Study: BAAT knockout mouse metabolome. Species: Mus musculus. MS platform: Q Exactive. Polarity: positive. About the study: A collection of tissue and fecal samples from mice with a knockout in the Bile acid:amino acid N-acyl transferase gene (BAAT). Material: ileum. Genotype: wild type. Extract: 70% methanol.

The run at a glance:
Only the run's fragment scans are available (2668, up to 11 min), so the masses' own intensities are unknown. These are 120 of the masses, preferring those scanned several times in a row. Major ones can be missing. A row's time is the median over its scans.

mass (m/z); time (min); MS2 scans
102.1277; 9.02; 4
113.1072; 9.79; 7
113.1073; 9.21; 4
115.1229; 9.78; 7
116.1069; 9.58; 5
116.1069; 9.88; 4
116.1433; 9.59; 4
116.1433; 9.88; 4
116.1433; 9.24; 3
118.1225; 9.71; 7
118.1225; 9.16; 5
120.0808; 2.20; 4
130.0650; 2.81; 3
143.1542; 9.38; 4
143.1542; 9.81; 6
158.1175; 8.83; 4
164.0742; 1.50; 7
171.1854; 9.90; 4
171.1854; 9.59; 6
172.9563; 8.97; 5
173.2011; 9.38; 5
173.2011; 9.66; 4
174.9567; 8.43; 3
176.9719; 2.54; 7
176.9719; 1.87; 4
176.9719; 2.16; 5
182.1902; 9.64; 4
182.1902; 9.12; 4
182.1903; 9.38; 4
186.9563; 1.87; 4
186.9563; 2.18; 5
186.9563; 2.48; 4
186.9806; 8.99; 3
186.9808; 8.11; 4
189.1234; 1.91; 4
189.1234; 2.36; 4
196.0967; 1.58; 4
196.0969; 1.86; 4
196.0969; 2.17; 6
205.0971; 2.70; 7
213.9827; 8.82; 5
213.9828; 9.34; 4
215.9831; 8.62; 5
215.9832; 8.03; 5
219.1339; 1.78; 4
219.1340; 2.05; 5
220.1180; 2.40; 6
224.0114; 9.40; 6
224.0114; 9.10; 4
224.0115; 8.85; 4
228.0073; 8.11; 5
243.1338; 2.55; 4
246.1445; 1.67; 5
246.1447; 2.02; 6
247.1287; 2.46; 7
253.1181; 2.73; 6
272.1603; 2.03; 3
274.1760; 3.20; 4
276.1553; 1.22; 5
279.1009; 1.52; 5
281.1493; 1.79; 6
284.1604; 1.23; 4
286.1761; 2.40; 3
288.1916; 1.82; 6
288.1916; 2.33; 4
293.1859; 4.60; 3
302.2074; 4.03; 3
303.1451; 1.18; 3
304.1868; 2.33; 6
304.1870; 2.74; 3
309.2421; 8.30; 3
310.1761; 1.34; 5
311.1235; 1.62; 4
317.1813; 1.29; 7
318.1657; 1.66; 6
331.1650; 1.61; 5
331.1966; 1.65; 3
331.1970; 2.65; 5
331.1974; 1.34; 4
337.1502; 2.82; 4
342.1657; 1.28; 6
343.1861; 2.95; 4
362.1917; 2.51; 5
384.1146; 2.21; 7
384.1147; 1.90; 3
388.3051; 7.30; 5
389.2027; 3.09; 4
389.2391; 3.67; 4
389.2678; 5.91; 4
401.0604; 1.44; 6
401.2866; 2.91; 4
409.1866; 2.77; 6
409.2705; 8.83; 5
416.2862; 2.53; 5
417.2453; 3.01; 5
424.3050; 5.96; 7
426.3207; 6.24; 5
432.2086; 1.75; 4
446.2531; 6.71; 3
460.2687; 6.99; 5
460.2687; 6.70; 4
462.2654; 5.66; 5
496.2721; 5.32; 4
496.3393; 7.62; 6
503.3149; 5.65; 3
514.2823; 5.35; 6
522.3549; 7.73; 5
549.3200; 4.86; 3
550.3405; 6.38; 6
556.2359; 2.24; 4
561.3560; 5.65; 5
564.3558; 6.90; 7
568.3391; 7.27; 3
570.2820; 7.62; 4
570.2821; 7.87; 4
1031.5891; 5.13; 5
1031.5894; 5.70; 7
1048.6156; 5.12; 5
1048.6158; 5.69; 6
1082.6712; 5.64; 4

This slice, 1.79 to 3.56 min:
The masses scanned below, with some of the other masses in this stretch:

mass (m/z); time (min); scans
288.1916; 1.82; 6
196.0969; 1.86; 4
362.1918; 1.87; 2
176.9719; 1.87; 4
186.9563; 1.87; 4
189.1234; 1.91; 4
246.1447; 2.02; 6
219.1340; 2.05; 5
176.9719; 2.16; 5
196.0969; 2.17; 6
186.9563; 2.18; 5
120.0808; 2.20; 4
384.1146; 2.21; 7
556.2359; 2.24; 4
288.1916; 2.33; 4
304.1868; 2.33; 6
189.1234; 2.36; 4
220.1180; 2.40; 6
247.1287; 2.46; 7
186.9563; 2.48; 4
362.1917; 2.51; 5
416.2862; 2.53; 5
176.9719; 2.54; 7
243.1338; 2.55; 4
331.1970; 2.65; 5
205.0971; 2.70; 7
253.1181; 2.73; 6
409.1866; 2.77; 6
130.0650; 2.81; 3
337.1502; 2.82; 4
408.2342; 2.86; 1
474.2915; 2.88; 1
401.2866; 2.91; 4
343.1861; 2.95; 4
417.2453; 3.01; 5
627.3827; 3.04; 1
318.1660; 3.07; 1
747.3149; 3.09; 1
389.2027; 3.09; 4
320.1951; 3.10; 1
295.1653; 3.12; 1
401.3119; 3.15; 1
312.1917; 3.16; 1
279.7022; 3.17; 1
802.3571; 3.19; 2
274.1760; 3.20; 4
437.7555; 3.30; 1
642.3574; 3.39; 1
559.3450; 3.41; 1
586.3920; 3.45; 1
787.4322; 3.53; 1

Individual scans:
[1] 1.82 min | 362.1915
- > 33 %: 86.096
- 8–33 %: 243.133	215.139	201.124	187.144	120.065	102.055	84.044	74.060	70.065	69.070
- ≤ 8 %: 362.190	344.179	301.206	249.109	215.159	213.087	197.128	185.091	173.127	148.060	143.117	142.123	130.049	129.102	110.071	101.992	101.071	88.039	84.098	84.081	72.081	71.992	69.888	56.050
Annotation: Likely formula C15H27N3O7 ([M+H]+, ion C15H28N3O7+). Confidence 0.97.
Peak formulas, by exact mass:
- 56.050 = C3H6N+
- 69.070 = C5H9+
- 70.065 = C4H8N+
- 72.081 = C4H10N+
- 74.060 = C3H8NO+
- 84.044 = C4H6NO+
- 84.081 = C5H10N+
- 86.096 = C5H12N+
- 101.071 = C4H9N2O+
- 102.055 = C4H8NO2+
- 110.071 = C5H8N3+
- 120.065 = C4H10NO3+
- 129.102 = C6H13N2O+
- 142.123 = C8H16NO+
- 148.060 = C5H10NO4+
- 187.144 = C9H19N2O2+
- 197.128 = C10H17N2O2+
- 201.124 = C9H17N2O3+
- 213.087 = C9H13N2O4+
- 215.139 = C10H19N2O3+
- 243.133 = C11H19N2O4+
- 249.109 = C9H17N2O6+
- 362.190 = C15H28N3O7+ (precursor)
Possible structures for C15H27N3O7 [M+H]+ (probability):
- Leu-Glu-Thr, CC(C)CC(N)C(=O)NC(CCC(=O)O)C(=O)NC(C(=O)O)C(C)O: 9%
- Ile-Glu-Thr, CCC(C)C(N)C(=O)NC(CCC(=O)O)C(=O)NC(C(=O)O)C(C)O: 5%
- Leu-Thr-Glu, CC(C)CC(N)C(=O)NC(C(=O)NC(CCC(=O)O)C(=O)O)C(C)O: 4%
- not listed: 82%

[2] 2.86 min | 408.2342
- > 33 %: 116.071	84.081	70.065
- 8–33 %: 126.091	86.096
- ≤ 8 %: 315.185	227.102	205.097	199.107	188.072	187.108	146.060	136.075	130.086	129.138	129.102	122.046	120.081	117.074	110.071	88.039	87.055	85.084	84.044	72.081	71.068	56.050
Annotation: Fragments with one fitting formula: 136.075 C8H10NO+, 129.102 C6H13N2O+, 126.091 C7H12NO+, 116.071 C5H10NO2+, 86.096 C5H12N+, 84.081 C5H10N+, 70.065 C4H8N+. No formula scored well. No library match.

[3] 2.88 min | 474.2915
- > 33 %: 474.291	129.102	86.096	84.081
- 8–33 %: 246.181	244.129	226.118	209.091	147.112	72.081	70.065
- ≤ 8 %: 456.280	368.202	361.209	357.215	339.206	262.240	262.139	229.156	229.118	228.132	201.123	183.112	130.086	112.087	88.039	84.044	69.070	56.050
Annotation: Likely formula C21H39N5O7 ([M+H]+, ion C21H40N5O7+). Confidence 0.86.
Peak formulas, by exact mass:
- 69.070 = C5H9+
- 70.065 = C4H8N+
- 72.081 = C4H10N+
- 84.081 = C5H10N+
- 86.096 = C5H12N+
- 129.102 = C6H13N2O+
- 130.086 = C6H12NO2+
- 147.112 = C6H15N2O2+
- 209.091 = C10H13N2O3+
- 226.118 = C10H16N3O3+
- 244.129 = C10H18N3O4+
- 246.181 = C11H24N3O3+
- 456.280 = C21H38N5O6+
- 474.291 = C21H40N5O7+ (precursor)
Possible structures for C21H39N5O7 [M+H]+ (probability):
- CC(C)CC(N)C(=O)NC(CC(=O)O)C(=O)NC(CCCCN)C(=O)NC(C(=O)O)C(C)C (in silico): 5%
- CC(C)CC(N)C(=O)NC(CC(=O)O)C(=O)NC(C(=O)NC(CCCCN)C(=O)O)C(C)C (in silico): 5%
- not listed: 90%

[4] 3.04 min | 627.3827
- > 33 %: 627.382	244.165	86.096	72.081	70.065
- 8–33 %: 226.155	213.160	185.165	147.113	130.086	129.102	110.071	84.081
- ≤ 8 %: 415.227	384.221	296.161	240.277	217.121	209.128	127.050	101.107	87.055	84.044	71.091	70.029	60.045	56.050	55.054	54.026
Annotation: Likely formula C28H50N8O8 ([M+H]+, ion C28H51N8O8+). Confidence 0.80.
Peak formulas, by exact mass:
- 55.054 = C4H7+
- 70.065 = C4H8N+
- 72.081 = C4H10N+
- 84.044 = C4H6NO+
- 84.081 = C5H10N+
- 86.096 = C5H12N+
- 87.055 = C3H7N2O+
- 101.107 = C5H13N2+
- 110.071 = C5H8N3+
- 127.050 = C5H7N2O2+
- 129.102 = C6H13N2O+
- 130.086 = C6H12NO2+
- 147.113 = C6H15N2O2+
- 185.165 = C10H21N2O+
- 209.128 = C11H17N2O2+
- 213.160 = C11H21N2O2+
- 226.155 = C11H20N3O2+
- 244.165 = C11H22N3O3+
- 415.227 = C12H31N8O8+
- 627.382 = C28H51N8O8+ (precursor)

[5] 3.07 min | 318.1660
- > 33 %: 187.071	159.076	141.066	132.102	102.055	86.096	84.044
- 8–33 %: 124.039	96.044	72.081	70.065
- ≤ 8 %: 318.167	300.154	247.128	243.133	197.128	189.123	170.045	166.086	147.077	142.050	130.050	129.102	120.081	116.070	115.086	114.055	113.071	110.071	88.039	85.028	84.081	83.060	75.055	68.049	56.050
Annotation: [M+H]+ of C13H23N3O6; a weak lead is Gly-Glu-Leu, CC(C)CC(NC(=O)C(CCC(=O)O)NC(=O)CN)C(=O)O or something close to it. Confidence 0.51.
Peak formulas, by exact mass:
- 70.065 = C4H8N+
- 72.081 = C4H10N+
- 84.044 = C4H6NO+
- 84.081 = C5H10N+
- 85.028 = C4H5O2+
- 86.096 = C5H12N+
- 88.039 = C3H6NO2+
- 96.044 = C5H6NO+
- 102.055 = C4H8NO2+
- 110.071 = C5H8N3+
- 113.071 = C5H9N2O+
- 114.055 = C5H8NO2+
- 120.081 = C8H10N+
- 124.039 = C6H6NO2+
- 132.102 = C6H14NO2+
- 141.066 = C6H9N2O2+
- 142.050 = C6H8NO3+
- 159.076 = C6H11N2O3+
- 187.071 = C7H11N2O4+
- 189.123 = C8H17N2O3+
- 197.128 = C10H17N2O2+
- 243.133 = C11H19N2O4+
- 247.128 = C10H19N2O5+
- 318.167 = C13H24N3O6+ (precursor)
Possible structures for C13H23N3O6 [M+H]+ (probability):
- Gly-Glu-Leu, CC(C)CC(NC(=O)C(CCC(=O)O)NC(=O)CN)C(=O)O: 33%
- Gly-Glu-Ile, CCC(C)C(NC(=O)C(CCC(=O)O)NC(=O)CN)C(=O)O: 9%
- not listed: 58%

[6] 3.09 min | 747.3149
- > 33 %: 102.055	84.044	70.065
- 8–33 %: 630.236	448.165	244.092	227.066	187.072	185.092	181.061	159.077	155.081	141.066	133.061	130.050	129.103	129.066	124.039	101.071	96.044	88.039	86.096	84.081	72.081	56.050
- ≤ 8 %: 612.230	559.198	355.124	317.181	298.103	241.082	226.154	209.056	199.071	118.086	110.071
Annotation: Tentative composition C28H52N8NaO10S2+. This ion alone may not settle the call. Confidence 0.53.
Peak formulas, by exact mass:
- 56.050 = C3H6N+
- 70.065 = C4H8N+
- 72.081 = C4H10N+
- 84.044 = C4H6NO+
- 84.081 = C5H10N+
- 86.096 = C5H12N+
- 88.039 = C3H6NO2+
- 96.044 = C5H6NO+
- 101.071 = C4H9N2O+
- 102.055 = C4H8NO2+
- 110.071 = C5H8N3+
- 118.086 = C5H12NO2+
- 124.039 = C6H6NO2+
- 129.066 = C5H9N2O2+
- 129.103 = C6H13N2O+
- 130.050 = C5H8NO3+
- 133.061 = C4H9N2O3+
- 141.066 = C6H9N2O2+
- 155.081 = C7H11N2O2+
- 159.077 = C6H11N2O3+
- 226.154 = C11H20N3O2+
- 612.230 = C24H39N5NaO10S+

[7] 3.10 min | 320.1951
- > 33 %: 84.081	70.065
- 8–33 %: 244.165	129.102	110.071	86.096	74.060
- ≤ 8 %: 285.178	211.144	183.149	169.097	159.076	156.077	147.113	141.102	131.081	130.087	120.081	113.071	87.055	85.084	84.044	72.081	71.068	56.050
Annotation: Likely formula C17H25N3O3 ([M+H]+, ion C17H26N3O3+). Confidence 0.72.
Peak formulas, by exact mass:
- 56.050 = C3H6N+
- 70.065 = C4H8N+
- 74.060 = C3H8NO+
- 84.081 = C5H10N+
- 86.096 = C5H12N+
- 110.071 = C5H8N3+
- 120.081 = C8H10N+
- 129.102 = C6H13N2O+
- 130.087 = C6H12NO2+
- 141.102 = C7H13N2O+
- 147.113 = C6H15N2O2+
- 183.149 = C10H19N2O+
- 244.165 = C11H22N3O3+

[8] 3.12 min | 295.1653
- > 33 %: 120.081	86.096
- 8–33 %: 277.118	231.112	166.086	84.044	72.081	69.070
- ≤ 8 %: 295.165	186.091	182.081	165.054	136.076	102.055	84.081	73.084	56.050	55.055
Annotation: [M+H]+ of C15H22N2O4; a weak lead is H-Leu-Tyr-OH, CC(C)CC(N)C(=O)NC(Cc1ccc(O)cc1)C(=O)O or something close to it. Confidence 0.55. Likely class: Carboxylic acids and derivatives.
Peak formulas, by exact mass:
- 69.070 = C5H9+
- 72.081 = C4H10N+
- 84.044 = C4H6NO+
- 84.081 = C5H10N+
- 86.096 = C5H12N+
- 102.055 = C4H8NO2+
- 120.081 = C8H10N+
- 136.076 = C8H10NO+
- 166.086 = C9H12NO2+
- 182.081 = C9H12NO3+
- 231.112 = C13H15N2O2+
- 295.165 = C15H23N2O4+ (precursor)

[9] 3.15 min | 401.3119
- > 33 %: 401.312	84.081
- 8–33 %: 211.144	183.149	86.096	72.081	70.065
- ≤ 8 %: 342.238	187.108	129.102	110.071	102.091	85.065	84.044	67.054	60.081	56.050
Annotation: Tentative composition C20H41N4O4+. Confidence 0.74.
Peak formulas, by exact mass:
- 60.081 = C3H10N+
- 70.065 = C4H8N+
- 72.081 = C4H10N+
- 84.081 = C5H10N+
- 85.065 = C5H9O+
- 86.096 = C5H12N+
- 110.071 = C5H8N3+
- 183.149 = C10H19N2O+
- 211.144 = C11H19N2O2+
- 342.238 = C17H32N3O4+
- 401.312 = C20H41N4O4+ (precursor)

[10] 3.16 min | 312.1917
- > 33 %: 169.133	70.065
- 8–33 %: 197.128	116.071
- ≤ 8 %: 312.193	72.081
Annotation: [M+H]+ of C15H25N3O4; a weak lead is Pro-Val-Pro, CC(C)C(NC(=O)C1CCCN1)C(=O)N1CCCC1C(=O)O or something close to it. Confidence 0.64.
Peak formulas, by exact mass:
- 70.065 = C4H8N+
- 72.081 = C4H10N+
- 116.071 = C5H10NO2+
- 169.133 = C9H17N2O+
- 197.128 = C10H17N2O2+
- 312.193 = C15H26N3O4+ (precursor)

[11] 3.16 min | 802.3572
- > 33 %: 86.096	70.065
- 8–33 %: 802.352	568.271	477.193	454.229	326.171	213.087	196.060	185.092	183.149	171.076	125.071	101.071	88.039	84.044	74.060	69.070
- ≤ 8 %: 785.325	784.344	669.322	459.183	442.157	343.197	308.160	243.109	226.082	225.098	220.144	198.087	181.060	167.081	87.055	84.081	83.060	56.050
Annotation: Tentative composition C32H52N9O15+. Confidence 0.67.
Peak formulas, by exact mass:
- 56.050 = C3H6N+
- 69.070 = C5H9+
- 70.065 = C4H8N+
- 74.060 = C3H8NO+
- 83.060 = C4H7N2+
- 84.044 = C4H6NO+
- 84.081 = C5H10N+
- 86.096 = C5H12N+
- 88.039 = C3H6NO2+
- 101.071 = C4H9N2O+
- 125.071 = C6H9N2O+
- 167.081 = C8H11N2O2+
- 171.076 = C7H11N2O3+
- 181.060 = C8H9N2O3+
- 183.149 = C10H19N2O+
- 185.092 = C8H13N2O3+
- 196.060 = C9H10NO4+
- 213.087 = C9H13N2O4+
- 225.098 = C9H13N4O3+
- 243.109 = C9H15N4O4+
- 308.160 = C15H22N3O4+
- 442.157 = C17H24N5O9+
- 802.352 = C32H52N9O15+ (precursor)
Possible structures for C32H51N9O15 [M+H]+ (probability):
- CCC(C)C(NC(=O)C1CCCN1C(=O)C(N)CC(=O)O)C(=O)NC(CCC(N)=O)C(=O)NC(CC(N)=O)C(=O)NC(C(=O)NC(CC(=O)O)C(=O)O)C(C)O (in silico): 12%
- not listed: 88%

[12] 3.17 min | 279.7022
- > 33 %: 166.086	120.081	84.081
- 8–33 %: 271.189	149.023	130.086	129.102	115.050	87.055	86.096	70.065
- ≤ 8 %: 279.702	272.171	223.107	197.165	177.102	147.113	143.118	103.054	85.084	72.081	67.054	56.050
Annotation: Fragments with one fitting formula: 70.065 C4H8N+, 56.050 C3H6N+. No formula scored well. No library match.

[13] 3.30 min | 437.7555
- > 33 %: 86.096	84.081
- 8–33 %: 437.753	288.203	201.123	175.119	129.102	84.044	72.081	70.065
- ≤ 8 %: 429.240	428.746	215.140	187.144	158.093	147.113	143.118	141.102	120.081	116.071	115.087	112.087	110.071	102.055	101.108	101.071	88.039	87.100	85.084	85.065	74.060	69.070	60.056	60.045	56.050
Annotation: Fragments with one fitting formula: 129.102 C6H13N2O+, 120.081 C8H10N+, 102.055 C4H8NO2+, 86.096 C5H12N+, 84.081 C5H10N+, 84.044 C4H6NO+, 74.060 C3H8NO+, 72.081 C4H10N+, 70.065 C4H8N+, 56.050 C3H6N+. No formula scored well. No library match.

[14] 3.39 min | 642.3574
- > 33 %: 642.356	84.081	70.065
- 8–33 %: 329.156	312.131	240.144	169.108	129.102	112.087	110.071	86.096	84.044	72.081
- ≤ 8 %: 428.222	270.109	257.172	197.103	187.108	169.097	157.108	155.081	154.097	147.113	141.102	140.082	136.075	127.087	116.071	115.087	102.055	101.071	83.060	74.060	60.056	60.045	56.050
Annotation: Fragments with one fitting formula: 169.108 C7H13N4O+, 155.081 C7H11N2O2+, 154.097 C7H12N3O+, 129.102 C6H13N2O+, 116.071 C5H10NO2+, 115.087 C5H11N2O+, 112.087 C5H10N3+, 110.071 C5H8N3+, 86.096 C5H12N+, 84.081 C5H10N+, 84.044 C4H6NO+, 72.081 C4H10N+, 70.065 C4H8N+. No formula scored well. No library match.

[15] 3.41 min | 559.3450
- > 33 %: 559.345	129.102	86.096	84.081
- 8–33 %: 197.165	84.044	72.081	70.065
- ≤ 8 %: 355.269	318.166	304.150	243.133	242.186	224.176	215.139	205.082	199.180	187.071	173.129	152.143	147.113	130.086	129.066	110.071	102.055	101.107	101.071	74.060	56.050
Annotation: Tentative composition C25H47N6O8+. Confidence 0.58.
Peak formulas, by exact mass:
- 56.050 = C3H6N+
- 70.065 = C4H8N+
- 72.081 = C4H10N+
- 84.044 = C4H6NO+
- 84.081 = C5H10N+
- 86.096 = C5H12N+
- 101.107 = C5H13N2+
- 102.055 = C4H8NO2+
- 110.071 = C5H8N3+
- 129.066 = C5H9N2O2+
- 129.102 = C6H13N2O+
- 187.071 = C7H11N2O4+
- 197.165 = C11H21N2O+
- 215.139 = C10H19N2O3+
- 243.133 = C11H19N2O4+
- 559.345 = C25H47N6O8+ (precursor)

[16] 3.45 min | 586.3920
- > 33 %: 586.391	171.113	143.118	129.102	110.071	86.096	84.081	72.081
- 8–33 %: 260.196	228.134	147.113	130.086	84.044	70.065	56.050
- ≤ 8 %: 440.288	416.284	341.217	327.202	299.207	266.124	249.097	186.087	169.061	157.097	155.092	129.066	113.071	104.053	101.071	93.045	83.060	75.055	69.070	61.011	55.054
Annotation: [M+H]+ of C27H51N7O7; a weak lead is CCC(C)C(NC(=O)C(CC(C)C)NC(=O)CNC(=O)C(N)C(C)C)C(=O)NCC(=O)NC(CCCCN)C(=O)O or something close to it. Confidence 0.51.
Peak formulas, by exact mass:
- 55.054 = C4H7+
- 56.050 = C3H6N+
- 70.065 = C4H8N+
- 72.081 = C4H10N+
- 75.055 = C2H7N2O+
- 83.060 = C4H7N2+
- 84.044 = C4H6NO+
- 84.081 = C5H10N+
- 86.096 = C5H12N+
- 101.071 = C4H9N2O+
- 110.071 = C5H8N3+
- 129.102 = C6H13N2O+
- 130.086 = C6H12NO2+
- 143.118 = C7H15N2O+
- 147.113 = C6H15N2O2+
- 155.092 = C6H11N4O+
- 157.097 = C7H13N2O2+
- 171.113 = C8H15N2O2+
- 186.087 = C7H12N3O3+
- 228.134 = C10H18N3O3+
- 260.196 = C12H26N3O3+
- 299.207 = C14H27N4O3+
- 327.202 = C15H27N4O4+
- 586.391 = C27H52N7O7+ (precursor)

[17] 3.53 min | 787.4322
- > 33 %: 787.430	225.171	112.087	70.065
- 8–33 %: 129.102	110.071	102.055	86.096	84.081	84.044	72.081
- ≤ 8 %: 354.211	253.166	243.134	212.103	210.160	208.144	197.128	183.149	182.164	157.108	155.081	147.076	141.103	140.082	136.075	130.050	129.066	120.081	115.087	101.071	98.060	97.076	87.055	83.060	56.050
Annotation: Fragments with one fitting formula: 129.102 C6H13N2O+, 129.066 C5H9N2O2+, 112.087 C5H10N3+, 110.071 C5H8N3+, 102.055 C4H8NO2+, 98.060 C5H8NO+, 86.096 C5H12N+, 84.081 C5H10N+, 84.044 C4H6NO+, 72.081 C4H10N+, 70.065 C4H8N+. No formula scored well. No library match.

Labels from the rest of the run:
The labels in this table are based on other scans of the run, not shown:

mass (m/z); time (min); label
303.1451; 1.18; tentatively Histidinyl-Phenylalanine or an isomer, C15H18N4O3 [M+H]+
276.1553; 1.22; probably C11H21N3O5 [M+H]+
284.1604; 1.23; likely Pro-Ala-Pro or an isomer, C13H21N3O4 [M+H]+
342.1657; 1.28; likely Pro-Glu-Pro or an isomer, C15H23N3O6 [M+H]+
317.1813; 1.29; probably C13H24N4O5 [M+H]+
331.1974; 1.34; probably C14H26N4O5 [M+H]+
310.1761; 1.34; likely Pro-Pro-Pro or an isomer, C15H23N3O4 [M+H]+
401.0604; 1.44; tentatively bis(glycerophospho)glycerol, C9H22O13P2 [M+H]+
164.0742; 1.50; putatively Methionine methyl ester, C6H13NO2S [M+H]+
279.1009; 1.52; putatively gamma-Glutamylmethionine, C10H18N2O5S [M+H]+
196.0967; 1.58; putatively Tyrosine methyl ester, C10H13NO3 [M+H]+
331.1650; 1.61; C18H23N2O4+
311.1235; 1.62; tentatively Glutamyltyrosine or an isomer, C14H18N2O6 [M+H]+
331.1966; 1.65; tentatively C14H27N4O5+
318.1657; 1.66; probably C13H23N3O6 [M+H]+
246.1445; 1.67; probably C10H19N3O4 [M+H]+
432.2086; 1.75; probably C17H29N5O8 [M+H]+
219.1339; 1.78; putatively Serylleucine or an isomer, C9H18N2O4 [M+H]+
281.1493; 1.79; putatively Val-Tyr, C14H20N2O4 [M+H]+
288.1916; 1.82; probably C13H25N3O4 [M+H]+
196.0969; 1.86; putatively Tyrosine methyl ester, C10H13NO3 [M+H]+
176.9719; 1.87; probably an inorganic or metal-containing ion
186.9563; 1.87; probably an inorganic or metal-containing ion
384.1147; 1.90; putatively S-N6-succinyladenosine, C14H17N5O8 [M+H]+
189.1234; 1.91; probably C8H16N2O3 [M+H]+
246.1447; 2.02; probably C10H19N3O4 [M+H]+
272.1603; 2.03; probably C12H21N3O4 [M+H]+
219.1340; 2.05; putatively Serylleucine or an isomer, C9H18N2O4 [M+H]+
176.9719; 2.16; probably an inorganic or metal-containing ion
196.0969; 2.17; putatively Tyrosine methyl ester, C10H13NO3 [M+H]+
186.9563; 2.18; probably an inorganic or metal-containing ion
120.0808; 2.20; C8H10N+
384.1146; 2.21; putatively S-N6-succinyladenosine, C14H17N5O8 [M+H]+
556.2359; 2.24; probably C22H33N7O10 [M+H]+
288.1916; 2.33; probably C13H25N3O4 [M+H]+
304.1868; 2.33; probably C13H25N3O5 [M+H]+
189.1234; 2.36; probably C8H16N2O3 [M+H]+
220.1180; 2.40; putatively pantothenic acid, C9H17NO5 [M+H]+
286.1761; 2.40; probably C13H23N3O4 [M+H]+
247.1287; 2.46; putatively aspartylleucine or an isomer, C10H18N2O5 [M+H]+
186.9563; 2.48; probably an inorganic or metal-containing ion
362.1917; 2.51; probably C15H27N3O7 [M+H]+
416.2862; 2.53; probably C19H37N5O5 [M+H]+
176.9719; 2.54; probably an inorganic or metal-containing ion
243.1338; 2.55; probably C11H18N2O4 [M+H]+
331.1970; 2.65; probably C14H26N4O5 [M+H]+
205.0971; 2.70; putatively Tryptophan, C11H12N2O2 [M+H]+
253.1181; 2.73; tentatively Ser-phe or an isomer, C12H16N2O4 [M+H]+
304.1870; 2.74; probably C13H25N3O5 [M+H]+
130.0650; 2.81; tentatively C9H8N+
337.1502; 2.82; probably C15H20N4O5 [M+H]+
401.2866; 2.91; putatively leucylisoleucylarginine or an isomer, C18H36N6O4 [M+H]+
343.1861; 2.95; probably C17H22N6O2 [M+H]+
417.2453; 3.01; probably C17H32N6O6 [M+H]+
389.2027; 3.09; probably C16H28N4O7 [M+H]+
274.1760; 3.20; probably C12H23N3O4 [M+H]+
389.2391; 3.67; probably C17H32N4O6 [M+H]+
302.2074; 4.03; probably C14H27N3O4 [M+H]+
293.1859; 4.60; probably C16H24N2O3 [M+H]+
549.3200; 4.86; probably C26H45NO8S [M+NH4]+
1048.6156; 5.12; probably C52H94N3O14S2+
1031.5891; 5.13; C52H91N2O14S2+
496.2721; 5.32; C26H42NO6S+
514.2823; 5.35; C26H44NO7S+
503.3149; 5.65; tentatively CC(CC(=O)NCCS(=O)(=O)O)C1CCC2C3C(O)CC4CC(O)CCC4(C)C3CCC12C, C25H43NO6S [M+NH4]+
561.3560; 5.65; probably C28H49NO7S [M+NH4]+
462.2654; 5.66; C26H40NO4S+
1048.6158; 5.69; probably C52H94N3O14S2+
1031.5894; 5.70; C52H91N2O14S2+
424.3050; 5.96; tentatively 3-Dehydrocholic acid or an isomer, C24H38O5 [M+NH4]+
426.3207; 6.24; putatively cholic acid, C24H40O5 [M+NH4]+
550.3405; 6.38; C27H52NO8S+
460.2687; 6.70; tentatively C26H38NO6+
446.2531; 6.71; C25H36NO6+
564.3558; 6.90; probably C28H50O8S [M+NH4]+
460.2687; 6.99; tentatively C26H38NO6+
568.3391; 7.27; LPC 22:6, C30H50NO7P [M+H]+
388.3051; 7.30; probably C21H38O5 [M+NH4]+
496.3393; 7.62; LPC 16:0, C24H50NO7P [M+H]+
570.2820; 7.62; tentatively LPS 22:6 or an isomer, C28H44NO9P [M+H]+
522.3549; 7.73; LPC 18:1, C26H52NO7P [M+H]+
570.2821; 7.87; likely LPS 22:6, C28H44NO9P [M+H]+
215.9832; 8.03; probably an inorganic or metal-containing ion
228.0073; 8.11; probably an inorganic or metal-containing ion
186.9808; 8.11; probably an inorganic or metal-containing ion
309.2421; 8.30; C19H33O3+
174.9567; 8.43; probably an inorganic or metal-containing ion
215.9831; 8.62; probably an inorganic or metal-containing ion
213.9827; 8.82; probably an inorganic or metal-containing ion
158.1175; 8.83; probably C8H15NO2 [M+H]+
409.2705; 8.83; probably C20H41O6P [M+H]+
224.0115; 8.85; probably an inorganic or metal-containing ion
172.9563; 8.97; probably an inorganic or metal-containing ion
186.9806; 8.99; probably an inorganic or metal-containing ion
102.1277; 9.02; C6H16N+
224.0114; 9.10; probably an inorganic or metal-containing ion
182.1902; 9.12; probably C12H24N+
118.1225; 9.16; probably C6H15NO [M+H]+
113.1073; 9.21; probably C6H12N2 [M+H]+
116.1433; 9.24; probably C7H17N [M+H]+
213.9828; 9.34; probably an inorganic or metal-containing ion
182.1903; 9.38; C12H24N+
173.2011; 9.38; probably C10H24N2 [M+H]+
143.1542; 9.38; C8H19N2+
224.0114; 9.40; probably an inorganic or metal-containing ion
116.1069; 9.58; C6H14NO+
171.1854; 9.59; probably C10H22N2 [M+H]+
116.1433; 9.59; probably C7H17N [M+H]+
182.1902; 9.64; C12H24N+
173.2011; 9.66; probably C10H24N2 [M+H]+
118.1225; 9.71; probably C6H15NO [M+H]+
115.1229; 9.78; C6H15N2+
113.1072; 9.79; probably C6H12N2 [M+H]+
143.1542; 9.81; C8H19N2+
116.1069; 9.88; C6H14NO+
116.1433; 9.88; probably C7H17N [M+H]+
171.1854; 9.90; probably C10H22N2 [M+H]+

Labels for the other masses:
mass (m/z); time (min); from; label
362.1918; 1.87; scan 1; probably C15H27N3O7 [M+H]+
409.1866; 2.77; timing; probably [2M+H]+ of the molecule that gives 205.0971 (putatively Tryptophan)
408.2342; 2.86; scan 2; not assigned
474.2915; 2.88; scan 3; probably C21H39N5O7 [M+H]+
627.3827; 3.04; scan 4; probably C28H50N8O8 [M+H]+
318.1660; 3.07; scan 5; tentatively Gly-Glu-Leu or an isomer, C13H23N3O6 [M+H]+
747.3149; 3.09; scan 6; tentatively C28H52N8NaO10S2+
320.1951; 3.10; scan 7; probably C17H25N3O3 [M+H]+
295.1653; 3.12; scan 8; tentatively H-Leu-Tyr-OH or an isomer, C15H22N2O4 [M+H]+
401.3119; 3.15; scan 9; tentatively C20H41N4O4+
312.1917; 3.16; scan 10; tentatively Pro-Val-Pro or an isomer, C15H25N3O4 [M+H]+
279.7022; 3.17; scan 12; not assigned
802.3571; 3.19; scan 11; tentatively C32H52N9O15+
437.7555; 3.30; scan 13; not assigned
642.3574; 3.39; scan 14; not assigned
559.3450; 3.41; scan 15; tentatively C25H47N6O8+
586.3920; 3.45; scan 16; tentatively CCC(C)C(NC(=O)C(CC(C)C)NC(=O)CNC(=O)C(N)C(C)C)C(=O)NCC(=O)NC(CCCCN)C(=O)O or an isomer, C27H51N7O7 [M+H]+
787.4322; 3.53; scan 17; not assigned
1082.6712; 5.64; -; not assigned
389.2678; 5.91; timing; probably [M+H-H2O]+ of the molecule that gives 424.3050 (tentatively 3-Dehydrocholic acid or an isomer)

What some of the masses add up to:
- At 2.70 min, 2 masses probably come from one molecule, putatively Tryptophan (C11H12N2O2): 205.0971 [M+H]+ and 409.1866 [2M+H]+.
- At 5.96 min, 2 masses probably come from one molecule, tentatively 3-Dehydrocholic acid or an isomer (C24H38O5): 424.3050 [M+NH4]+ and 389.2678 [M+H-H2O]+.